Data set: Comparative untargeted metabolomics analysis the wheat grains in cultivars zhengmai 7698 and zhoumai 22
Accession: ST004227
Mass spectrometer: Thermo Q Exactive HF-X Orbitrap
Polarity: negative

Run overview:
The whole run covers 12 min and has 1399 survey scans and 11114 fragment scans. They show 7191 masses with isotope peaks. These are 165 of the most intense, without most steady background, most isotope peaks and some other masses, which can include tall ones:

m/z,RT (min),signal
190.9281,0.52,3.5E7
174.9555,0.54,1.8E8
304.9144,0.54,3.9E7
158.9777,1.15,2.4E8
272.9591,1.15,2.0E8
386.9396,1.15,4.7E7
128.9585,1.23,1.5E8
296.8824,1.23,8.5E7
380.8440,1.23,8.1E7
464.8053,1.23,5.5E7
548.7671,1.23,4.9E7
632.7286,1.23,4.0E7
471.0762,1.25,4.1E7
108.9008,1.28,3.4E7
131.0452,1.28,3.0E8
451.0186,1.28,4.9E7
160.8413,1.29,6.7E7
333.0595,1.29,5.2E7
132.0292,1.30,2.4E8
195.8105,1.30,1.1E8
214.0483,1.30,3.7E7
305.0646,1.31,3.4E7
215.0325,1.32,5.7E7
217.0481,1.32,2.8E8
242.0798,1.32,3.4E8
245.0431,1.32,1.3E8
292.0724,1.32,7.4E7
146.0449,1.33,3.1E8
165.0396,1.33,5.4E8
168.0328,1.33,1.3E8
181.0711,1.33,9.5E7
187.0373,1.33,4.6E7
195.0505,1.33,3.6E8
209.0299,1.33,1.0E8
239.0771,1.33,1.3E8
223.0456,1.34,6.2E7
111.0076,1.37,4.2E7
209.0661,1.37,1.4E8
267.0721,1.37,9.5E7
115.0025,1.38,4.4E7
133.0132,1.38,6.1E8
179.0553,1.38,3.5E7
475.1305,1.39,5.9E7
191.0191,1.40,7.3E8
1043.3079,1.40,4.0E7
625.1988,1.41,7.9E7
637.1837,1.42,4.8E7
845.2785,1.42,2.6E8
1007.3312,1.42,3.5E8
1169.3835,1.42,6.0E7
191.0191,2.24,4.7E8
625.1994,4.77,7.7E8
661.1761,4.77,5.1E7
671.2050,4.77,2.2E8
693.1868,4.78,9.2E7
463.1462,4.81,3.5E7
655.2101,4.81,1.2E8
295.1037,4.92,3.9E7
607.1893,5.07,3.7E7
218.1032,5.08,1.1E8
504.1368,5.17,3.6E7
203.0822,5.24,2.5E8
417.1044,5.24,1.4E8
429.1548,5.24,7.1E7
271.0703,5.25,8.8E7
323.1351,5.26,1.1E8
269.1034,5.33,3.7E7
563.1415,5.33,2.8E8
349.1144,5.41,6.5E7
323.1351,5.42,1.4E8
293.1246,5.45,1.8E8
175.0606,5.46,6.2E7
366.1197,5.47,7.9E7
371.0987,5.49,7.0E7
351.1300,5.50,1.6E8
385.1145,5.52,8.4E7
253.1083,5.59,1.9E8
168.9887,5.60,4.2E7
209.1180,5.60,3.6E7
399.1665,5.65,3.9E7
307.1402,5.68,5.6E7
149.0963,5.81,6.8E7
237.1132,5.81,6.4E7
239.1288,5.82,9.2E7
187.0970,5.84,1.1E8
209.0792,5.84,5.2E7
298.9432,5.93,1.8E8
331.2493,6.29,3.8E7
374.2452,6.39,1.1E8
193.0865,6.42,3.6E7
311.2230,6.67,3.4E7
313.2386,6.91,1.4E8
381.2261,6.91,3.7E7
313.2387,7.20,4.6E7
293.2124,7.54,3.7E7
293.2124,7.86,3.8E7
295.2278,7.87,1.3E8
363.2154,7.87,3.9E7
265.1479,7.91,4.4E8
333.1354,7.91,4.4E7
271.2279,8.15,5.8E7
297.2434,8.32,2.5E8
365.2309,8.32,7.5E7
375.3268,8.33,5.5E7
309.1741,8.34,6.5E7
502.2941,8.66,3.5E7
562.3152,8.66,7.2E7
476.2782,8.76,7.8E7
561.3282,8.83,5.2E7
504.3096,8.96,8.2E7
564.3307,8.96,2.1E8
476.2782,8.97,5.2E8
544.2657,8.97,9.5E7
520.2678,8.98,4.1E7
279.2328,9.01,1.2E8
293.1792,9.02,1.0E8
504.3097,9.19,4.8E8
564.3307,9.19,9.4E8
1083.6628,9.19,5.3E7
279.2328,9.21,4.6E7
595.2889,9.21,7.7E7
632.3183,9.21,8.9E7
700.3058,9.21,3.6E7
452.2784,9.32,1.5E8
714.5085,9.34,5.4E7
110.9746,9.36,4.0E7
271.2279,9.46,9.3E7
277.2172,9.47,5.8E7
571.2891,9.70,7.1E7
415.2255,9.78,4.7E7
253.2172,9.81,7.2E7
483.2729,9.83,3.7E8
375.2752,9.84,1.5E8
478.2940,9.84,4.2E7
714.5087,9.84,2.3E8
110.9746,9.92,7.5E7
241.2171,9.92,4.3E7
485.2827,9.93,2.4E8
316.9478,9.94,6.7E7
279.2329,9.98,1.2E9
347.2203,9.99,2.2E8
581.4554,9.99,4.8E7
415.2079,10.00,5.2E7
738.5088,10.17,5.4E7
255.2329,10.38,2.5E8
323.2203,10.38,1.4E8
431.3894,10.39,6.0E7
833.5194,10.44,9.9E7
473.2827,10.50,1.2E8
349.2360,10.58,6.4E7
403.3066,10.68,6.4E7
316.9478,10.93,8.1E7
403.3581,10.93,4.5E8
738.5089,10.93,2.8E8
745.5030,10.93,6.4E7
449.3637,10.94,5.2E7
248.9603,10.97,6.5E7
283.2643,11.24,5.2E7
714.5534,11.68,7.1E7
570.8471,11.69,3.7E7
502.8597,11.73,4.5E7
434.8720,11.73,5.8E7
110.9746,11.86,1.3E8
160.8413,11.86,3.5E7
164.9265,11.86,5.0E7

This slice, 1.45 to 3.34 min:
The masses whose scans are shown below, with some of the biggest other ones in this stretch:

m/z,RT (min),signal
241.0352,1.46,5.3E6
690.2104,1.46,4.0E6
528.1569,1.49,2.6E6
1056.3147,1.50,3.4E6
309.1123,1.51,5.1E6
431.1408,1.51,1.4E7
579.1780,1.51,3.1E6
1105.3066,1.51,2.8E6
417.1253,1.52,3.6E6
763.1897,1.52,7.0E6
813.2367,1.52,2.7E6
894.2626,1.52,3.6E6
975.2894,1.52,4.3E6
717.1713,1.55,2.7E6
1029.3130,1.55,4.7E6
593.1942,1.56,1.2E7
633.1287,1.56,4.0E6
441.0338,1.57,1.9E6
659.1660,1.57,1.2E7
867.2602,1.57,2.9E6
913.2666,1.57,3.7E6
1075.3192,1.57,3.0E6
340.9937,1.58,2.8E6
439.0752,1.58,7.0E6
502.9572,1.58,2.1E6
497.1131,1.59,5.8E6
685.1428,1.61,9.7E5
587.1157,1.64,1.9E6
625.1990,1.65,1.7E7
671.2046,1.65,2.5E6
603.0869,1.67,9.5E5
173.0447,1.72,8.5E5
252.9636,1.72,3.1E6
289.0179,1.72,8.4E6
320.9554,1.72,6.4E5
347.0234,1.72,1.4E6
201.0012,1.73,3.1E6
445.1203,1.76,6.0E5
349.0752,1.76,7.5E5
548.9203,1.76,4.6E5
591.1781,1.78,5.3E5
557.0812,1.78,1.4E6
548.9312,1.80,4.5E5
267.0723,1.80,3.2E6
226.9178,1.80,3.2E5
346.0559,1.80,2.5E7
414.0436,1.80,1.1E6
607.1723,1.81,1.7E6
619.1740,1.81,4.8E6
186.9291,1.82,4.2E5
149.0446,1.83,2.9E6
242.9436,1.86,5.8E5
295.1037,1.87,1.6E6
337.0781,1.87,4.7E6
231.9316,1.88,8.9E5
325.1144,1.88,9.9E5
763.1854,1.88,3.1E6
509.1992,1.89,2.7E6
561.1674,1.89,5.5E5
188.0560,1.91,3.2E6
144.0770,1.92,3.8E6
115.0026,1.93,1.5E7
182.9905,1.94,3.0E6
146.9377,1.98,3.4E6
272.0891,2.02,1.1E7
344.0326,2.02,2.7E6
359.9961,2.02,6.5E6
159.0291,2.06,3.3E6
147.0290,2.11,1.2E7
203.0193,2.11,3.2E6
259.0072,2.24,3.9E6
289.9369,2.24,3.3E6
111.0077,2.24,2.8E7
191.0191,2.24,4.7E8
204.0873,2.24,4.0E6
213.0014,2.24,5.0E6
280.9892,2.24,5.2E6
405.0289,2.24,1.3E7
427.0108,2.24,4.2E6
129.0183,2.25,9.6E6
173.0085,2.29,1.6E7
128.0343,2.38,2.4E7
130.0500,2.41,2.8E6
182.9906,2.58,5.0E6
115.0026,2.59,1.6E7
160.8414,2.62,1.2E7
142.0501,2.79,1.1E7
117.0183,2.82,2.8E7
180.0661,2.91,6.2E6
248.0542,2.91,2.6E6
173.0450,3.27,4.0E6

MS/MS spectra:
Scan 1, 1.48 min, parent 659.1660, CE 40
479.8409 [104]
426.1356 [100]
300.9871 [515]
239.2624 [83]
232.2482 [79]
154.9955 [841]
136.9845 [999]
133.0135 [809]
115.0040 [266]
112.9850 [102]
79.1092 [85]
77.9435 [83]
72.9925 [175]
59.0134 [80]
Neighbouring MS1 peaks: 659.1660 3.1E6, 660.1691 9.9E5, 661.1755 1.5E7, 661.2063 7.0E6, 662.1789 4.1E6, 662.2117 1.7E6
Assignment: Tentative composition C22H36NaO21-. Another ion of the same compound would help confirm this. (p = 0.68)

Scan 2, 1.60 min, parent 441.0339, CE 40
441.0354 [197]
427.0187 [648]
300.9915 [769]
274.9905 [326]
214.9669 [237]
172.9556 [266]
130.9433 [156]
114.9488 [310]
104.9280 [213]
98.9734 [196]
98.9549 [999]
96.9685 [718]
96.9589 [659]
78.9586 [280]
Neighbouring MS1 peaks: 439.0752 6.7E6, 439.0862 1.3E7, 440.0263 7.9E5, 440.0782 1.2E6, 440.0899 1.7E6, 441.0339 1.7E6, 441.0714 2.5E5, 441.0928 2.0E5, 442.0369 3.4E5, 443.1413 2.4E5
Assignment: Reads as inorganic or metal-containing ion. (p = 0.80)

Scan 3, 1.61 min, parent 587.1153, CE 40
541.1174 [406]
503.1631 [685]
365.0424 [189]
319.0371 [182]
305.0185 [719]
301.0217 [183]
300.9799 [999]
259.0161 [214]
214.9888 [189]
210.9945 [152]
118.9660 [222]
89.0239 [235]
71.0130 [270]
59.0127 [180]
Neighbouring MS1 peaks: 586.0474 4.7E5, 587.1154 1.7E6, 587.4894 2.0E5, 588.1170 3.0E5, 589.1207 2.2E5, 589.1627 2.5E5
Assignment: No confident match or formula.

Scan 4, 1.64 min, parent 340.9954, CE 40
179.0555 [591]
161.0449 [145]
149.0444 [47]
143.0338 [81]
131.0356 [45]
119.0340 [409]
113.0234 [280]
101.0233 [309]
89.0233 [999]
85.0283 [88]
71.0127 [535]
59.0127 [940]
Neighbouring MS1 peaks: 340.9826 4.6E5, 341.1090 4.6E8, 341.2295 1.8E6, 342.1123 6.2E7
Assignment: Candidate ion formulas, none certain: C8H11N2O9P2- 0.21. The spectrum may be mixed.

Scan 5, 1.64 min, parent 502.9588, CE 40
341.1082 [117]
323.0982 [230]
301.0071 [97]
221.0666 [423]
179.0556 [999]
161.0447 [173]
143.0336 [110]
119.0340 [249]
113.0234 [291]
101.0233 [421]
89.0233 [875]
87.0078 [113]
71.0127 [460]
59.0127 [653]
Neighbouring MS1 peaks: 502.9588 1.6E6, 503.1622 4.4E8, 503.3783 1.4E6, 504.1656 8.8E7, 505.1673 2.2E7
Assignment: Unknown. The spectrum may be mixed.

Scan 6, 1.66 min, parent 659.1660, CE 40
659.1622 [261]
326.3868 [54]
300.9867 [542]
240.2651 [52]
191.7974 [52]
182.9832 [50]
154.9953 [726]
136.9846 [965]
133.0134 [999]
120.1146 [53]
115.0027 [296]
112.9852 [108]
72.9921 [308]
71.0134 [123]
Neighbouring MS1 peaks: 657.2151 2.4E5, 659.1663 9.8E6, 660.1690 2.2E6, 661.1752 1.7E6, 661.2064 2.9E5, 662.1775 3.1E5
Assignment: C22H36NaO21-; most likely C21H36O19 as [M-H+HCOONa]-. No structure assigned. Another ion of the same compound would help confirm this. (p = 0.73)

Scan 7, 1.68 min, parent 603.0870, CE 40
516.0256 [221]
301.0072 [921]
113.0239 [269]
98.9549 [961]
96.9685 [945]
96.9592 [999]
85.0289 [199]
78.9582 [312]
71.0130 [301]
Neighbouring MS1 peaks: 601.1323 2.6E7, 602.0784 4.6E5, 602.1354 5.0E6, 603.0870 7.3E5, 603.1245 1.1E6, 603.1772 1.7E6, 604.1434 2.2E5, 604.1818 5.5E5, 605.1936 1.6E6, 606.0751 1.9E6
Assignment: No confident match or formula. The spectrum may be mixed.

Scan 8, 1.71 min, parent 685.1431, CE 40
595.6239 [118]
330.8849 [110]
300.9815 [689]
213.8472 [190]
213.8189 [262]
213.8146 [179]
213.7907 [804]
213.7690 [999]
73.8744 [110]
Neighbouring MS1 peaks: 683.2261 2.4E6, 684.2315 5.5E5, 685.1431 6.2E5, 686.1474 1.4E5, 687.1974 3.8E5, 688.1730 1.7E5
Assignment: Reads as inorganic or metal-containing ion. (p = 0.65)

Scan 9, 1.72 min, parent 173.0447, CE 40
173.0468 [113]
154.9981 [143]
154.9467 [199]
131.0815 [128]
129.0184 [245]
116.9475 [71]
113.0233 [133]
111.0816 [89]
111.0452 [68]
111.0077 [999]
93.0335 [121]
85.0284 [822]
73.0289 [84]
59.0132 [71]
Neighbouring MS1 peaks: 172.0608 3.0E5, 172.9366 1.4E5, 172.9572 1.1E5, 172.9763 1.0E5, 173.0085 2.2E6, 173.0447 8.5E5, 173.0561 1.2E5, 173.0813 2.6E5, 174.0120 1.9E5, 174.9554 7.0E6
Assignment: Tentative composition C7H9O5-. (p = 0.85) The spectrum may be mixed.

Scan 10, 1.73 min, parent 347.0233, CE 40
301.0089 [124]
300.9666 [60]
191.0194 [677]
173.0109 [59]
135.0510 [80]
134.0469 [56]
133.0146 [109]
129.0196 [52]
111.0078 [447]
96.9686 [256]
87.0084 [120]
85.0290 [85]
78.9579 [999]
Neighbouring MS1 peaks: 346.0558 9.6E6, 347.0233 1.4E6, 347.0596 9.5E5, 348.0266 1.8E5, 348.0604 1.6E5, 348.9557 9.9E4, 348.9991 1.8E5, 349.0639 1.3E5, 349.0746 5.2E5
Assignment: Reads as magnesium adduct ion (MgC8H16O11Cl-). (p = 0.50)

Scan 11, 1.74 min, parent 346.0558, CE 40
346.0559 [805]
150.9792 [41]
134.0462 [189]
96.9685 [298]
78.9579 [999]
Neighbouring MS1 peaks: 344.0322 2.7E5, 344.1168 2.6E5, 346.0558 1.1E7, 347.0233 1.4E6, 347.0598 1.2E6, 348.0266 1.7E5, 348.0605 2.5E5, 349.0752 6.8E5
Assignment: Neutral formula C10H14N5O7P ([M-H]-); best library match adenosine 5'-monophosphate, SMILES Nc1ncnc2c1ncn2C1OC(COP(=O)(O)O)C(O)C1O. Alternative with the same formula: 3'-AMP (Nc1ncnc2c1ncn2C1OC(CO)C(OP(=O)(O)O)C1O). Class: Nucleosides, nucleotides, and analogues / Purine nucleotides.

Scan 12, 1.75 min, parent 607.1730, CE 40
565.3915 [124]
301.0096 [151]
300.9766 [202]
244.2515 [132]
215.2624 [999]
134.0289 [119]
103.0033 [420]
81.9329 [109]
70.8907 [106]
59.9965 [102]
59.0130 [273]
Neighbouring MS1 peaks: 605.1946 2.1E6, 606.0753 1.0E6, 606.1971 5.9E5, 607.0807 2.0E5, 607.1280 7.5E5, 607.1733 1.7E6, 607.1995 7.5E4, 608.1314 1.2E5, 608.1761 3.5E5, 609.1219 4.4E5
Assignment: Tentative composition C21H35O20-. Another ion of the same compound would help confirm this. Some main peaks are unassigned, so the spectrum may be mixed.

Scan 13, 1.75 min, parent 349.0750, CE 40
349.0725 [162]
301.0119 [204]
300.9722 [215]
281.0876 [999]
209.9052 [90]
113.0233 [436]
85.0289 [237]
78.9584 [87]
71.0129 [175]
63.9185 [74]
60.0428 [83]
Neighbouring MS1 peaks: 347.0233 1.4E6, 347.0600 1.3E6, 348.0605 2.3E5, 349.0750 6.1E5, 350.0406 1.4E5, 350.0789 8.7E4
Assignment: Composition C11H18NaO11-; not identified further. Another ion of the same compound would help confirm this.

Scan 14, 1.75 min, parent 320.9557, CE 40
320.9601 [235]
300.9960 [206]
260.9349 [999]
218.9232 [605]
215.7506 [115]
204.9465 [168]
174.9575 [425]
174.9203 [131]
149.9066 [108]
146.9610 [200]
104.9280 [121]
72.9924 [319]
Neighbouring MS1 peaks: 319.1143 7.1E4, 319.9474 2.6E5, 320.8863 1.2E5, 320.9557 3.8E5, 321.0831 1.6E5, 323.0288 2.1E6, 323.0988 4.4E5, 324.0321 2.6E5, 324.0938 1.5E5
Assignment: Reads as inorganic or metal-containing ion. (p = 0.80)

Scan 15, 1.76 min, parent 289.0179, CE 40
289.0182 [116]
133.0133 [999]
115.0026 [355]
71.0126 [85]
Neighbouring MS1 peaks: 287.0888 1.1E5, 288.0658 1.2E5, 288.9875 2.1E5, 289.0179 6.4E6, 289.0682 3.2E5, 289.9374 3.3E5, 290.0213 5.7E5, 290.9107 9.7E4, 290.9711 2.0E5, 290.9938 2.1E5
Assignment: Tentative composition C10H9O10-. (p = 0.56).
Possible structures for C10H10O10 [M-H]- (probability):
O=CCC1(O)CC(=O)OC(C(=O)O)CC(=O)OOC1=O (0.10)
1,4,7,10,13-pentaoxacyclopentadecane-2,5,8,11,14-pentone, O=C1COC(=O)COC(=O)COC(=O)COC(=O)CO1 (0.04)
none of these (0.86)

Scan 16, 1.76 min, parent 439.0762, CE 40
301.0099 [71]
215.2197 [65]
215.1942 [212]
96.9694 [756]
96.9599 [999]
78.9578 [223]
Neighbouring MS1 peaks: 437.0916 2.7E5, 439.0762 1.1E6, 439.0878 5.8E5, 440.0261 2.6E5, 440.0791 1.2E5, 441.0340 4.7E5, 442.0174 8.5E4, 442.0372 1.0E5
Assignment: Candidate ion formulas, none certain: C12H25O13P2- 0.36.

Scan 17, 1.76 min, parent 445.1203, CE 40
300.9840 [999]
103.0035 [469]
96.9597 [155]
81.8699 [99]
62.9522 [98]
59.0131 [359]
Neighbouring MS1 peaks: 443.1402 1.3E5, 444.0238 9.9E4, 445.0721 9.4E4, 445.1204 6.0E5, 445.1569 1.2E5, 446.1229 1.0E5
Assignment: Tentative composition C15H25O15-. This scan alone may not settle the call. Some main peaks are unassigned, so the spectrum may be mixed.

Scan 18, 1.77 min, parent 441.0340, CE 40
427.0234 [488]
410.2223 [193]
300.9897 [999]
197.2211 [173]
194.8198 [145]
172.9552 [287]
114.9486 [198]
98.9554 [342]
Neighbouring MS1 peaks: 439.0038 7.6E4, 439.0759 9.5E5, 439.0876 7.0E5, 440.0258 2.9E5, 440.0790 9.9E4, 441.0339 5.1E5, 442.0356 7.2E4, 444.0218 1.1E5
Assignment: Reads as inorganic or metal-containing ion. This scan alone may not settle the call. (p = 0.78)

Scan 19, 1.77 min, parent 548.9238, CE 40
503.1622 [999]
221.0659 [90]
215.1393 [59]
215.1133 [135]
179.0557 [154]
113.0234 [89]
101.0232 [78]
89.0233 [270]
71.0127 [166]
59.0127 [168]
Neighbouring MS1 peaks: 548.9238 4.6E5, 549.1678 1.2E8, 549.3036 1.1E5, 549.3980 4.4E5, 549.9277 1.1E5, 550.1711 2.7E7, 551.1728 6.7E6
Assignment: No annotation. The spectrum may be mixed.

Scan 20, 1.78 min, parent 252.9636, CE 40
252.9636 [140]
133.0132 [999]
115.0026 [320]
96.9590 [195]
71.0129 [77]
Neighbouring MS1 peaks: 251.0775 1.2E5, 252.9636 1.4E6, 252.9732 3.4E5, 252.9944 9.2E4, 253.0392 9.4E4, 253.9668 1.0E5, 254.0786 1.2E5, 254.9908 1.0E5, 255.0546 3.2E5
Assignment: No annotation.

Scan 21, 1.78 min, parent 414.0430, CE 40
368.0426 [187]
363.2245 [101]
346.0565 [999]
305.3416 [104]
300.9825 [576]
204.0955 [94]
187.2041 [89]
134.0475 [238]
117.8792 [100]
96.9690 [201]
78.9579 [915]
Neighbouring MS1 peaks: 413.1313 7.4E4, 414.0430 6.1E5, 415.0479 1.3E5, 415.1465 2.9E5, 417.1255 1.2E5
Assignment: Appears at about the same time as scan 11, and together they fit one molecule, C10H14N5O7P, as [M-H]- there and [M-H+HCOONa]- here. The ion is then C11H14N5NaO9P-.

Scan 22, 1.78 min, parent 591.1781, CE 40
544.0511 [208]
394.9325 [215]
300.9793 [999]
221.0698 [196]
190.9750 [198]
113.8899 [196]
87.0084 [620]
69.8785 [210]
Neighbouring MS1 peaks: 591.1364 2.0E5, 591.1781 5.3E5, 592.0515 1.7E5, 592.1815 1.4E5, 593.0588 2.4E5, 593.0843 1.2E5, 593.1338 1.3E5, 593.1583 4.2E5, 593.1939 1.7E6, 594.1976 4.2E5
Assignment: Tentative composition C21H35O19-. This scan alone may not settle the call. Some main peaks are unassigned, so the spectrum may be mixed.

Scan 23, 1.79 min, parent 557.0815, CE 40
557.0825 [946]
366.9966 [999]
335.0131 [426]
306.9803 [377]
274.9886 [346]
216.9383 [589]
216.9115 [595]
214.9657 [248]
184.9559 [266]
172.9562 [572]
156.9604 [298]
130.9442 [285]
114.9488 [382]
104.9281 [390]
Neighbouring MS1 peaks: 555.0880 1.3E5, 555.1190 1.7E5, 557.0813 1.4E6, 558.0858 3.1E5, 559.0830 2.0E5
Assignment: Reads as inorganic or metal-containing ion. This scan alone may not settle the call. (p = 0.78)

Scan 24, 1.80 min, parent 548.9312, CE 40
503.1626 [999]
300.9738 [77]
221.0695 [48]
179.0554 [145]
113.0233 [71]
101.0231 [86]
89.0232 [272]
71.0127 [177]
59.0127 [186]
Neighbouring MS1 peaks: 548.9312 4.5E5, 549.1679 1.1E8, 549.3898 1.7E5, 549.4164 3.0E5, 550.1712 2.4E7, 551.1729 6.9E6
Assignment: Unknown. The spectrum may be mixed.

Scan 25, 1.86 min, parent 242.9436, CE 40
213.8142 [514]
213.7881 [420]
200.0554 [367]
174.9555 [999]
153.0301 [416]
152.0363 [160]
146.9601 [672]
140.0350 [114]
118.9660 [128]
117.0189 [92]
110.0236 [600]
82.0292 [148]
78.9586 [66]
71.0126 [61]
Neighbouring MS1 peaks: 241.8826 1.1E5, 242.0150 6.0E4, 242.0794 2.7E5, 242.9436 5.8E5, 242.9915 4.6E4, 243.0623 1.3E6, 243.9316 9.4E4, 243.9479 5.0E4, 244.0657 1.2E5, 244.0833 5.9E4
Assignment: No confident match or formula. The spectrum may be mixed.

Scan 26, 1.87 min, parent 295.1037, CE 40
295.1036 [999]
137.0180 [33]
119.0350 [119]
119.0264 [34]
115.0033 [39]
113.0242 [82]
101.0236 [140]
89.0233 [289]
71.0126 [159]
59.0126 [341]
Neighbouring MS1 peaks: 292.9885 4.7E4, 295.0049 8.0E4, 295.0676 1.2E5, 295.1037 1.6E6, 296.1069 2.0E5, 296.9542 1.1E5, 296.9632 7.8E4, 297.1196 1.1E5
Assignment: Candidate ion formulas, none certain: C12H15N4O5- 0.20.

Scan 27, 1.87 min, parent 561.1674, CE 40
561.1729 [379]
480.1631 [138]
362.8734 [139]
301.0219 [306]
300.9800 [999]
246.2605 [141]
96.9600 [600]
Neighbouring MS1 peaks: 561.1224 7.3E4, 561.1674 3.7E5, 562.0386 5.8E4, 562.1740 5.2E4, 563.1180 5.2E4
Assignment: Candidate ion formulas, none certain: C24H35O11P2- 0.47.

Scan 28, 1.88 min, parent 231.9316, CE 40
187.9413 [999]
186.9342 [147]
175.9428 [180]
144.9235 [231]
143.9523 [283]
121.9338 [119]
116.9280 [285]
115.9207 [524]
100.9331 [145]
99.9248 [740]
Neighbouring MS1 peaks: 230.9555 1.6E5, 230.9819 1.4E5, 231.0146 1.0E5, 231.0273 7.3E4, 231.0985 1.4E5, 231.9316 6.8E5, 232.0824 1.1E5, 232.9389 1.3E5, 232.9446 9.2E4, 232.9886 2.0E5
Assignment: Reads as inorganic or metal-containing ion. (p = 0.80)

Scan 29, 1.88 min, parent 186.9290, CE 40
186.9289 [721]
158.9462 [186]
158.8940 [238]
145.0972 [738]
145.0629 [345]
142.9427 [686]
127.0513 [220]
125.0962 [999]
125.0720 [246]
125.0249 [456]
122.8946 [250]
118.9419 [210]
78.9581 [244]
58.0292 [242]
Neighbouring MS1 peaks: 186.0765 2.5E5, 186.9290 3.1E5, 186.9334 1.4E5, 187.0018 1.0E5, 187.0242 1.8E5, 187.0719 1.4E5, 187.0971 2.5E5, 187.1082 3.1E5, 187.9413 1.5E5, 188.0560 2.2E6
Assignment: No confident match or formula. The spectrum may be mixed.

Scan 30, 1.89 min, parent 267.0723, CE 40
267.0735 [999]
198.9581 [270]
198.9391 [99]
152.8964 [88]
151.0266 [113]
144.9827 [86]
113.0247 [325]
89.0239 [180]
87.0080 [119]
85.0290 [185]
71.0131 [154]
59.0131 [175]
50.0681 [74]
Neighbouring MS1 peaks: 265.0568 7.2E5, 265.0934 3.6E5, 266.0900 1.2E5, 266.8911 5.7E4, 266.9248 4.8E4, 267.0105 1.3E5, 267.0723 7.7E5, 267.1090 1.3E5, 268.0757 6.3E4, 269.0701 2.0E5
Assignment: Mass differences fit C6H12O6 to 87.0080.

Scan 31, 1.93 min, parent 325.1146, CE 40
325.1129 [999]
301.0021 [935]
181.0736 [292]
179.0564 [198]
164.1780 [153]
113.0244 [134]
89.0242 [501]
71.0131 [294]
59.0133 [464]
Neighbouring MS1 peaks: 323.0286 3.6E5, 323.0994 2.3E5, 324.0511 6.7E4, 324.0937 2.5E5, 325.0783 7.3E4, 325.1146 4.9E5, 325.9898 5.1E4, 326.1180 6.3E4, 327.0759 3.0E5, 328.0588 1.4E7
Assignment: Mass differences fit C6H10O4 to 179.0564. Tentative composition C12H21O10-.

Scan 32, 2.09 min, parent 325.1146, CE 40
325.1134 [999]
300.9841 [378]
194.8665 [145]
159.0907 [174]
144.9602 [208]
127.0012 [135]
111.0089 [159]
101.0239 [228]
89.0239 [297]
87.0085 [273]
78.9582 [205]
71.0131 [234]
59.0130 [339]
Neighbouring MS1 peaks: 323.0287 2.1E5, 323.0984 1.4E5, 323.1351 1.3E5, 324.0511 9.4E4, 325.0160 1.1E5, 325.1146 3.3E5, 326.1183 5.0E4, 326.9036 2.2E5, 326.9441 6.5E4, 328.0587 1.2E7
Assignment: C12H21O10-; most likely C12H22O10 as [M-H]-. No structure assigned.

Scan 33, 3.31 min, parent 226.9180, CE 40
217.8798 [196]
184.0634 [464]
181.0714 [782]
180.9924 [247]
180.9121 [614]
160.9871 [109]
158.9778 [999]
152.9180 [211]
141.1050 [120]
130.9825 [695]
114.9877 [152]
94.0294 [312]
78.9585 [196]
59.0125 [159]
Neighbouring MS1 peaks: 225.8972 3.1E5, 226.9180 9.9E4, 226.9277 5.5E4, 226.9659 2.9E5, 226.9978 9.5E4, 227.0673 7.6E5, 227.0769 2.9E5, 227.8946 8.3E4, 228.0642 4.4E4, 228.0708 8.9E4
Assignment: Reads as inorganic or metal-containing ion. (p = 0.80) The spectrum may be mixed.

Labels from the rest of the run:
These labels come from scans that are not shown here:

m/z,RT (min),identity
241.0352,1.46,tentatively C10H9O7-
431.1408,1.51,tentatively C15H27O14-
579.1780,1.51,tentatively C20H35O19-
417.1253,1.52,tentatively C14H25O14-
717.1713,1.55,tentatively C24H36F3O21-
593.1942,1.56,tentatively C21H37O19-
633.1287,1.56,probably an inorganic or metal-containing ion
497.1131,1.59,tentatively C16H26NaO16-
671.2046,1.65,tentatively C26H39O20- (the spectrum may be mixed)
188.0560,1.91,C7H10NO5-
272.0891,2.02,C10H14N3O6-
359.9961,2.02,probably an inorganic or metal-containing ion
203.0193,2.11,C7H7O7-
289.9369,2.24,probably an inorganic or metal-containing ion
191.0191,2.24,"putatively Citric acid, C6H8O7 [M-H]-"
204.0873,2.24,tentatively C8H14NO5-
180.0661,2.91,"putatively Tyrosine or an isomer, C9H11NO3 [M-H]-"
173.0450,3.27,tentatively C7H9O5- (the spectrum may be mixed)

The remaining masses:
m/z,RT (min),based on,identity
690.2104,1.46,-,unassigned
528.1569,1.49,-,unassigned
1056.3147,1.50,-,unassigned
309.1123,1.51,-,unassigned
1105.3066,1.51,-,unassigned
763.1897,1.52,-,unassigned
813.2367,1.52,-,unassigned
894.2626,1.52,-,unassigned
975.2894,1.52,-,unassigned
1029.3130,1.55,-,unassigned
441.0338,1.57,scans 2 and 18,probably an inorganic or metal-containing ion
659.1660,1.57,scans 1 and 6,probably C21H36O19 [M-H+HCOONa]-
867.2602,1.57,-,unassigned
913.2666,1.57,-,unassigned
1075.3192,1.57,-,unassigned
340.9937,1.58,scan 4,unassigned
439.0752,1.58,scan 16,unassigned
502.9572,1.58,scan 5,unassigned
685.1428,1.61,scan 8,probably an inorganic or metal-containing ion
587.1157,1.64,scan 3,unassigned
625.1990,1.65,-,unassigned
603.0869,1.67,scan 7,unassigned
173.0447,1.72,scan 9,tentatively C7H9O5- (the spectrum may be mixed)
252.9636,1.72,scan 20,unassigned
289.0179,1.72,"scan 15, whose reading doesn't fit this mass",unassigned
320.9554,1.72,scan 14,probably an inorganic or metal-containing ion
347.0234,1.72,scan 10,probably a magnesium adduct ion
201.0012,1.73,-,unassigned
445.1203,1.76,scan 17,tentatively C15H25O15- (the spectrum may be mixed)
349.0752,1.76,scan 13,probably C11H18NaO11-
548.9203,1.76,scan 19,unassigned
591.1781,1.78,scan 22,tentatively C21H35O19- (the spectrum may be mixed)
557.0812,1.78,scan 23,probably an inorganic or metal-containing ion
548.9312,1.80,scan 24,unassigned
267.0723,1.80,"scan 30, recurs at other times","unassigned (perhaps background, or a peak's tail)"
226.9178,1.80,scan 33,probably an inorganic or metal-containing ion
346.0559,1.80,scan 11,"putatively adenosine 5'-monophosphate or an isomer, C10H14N5O7P [M-H]-"
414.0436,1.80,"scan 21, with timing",probably [M-H+HCOONa]- of the molecule that gives 346.0559 (putatively adenosine 5'-monophosphate or an isomer)
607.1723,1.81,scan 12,tentatively C21H35O20- (the spectrum may be mixed)
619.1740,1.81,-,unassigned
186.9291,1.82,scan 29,unassigned
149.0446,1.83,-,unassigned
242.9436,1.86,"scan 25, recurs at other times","unassigned (perhaps background, or a peak's tail)"
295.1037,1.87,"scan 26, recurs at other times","unassigned (perhaps background, or a peak's tail)"
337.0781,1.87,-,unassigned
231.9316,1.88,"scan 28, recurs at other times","probably an inorganic or metal-containing ion (perhaps background, or a peak's tail)"
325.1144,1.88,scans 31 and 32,probably C12H22O10 [M-H]-
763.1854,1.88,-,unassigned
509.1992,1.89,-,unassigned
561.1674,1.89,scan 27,unassigned
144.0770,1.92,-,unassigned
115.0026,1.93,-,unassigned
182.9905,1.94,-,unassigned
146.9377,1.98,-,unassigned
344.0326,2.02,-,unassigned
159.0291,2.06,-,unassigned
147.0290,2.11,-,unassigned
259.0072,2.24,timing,probably [M-H+HCOONa]- of the molecule that gives 191.0191 (putatively Citric acid)
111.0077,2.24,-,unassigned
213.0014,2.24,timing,probably [M+Na-2H]- of the molecule that gives 191.0191 (putatively Citric acid)
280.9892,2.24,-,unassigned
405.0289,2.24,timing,probably [2M+Na-2H]- of the molecule that gives 191.0191 (putatively Citric acid)
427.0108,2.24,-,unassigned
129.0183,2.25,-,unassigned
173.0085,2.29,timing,probably [M-H-H2O]- of the molecule that gives 191.0191 (putatively Citric acid)
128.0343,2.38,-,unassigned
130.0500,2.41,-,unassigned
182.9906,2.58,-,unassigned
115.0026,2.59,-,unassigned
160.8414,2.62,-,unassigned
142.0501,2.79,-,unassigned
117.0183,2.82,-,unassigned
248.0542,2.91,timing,probably [M-H+HCOONa]- of the molecule that gives 180.0661 (putatively Tyrosine or an isomer)

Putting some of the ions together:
- At 1.80 min, 2 masses probably come from one molecule, putatively adenosine 5'-monophosphate or an isomer (C10H14N5O7P): 346.0559 [M-H]- and 414.0436 [M-H+HCOONa]-.
- At 2.24 min, 5 masses probably come from one molecule, putatively Citric acid (C6H8O7): 191.0191 [M-H]-, 213.0014 [M+Na-2H]-, 259.0072 [M-H+HCOONa]-, 173.0085 [M-H-H2O]- and 405.0289 [2M+Na-2H]-.
- At 2.91 min, 2 masses probably come from one molecule, putatively Tyrosine or an isomer (C9H11NO3): 180.0661 [M-H]- and 248.0542 [M-H+HCOONa]-.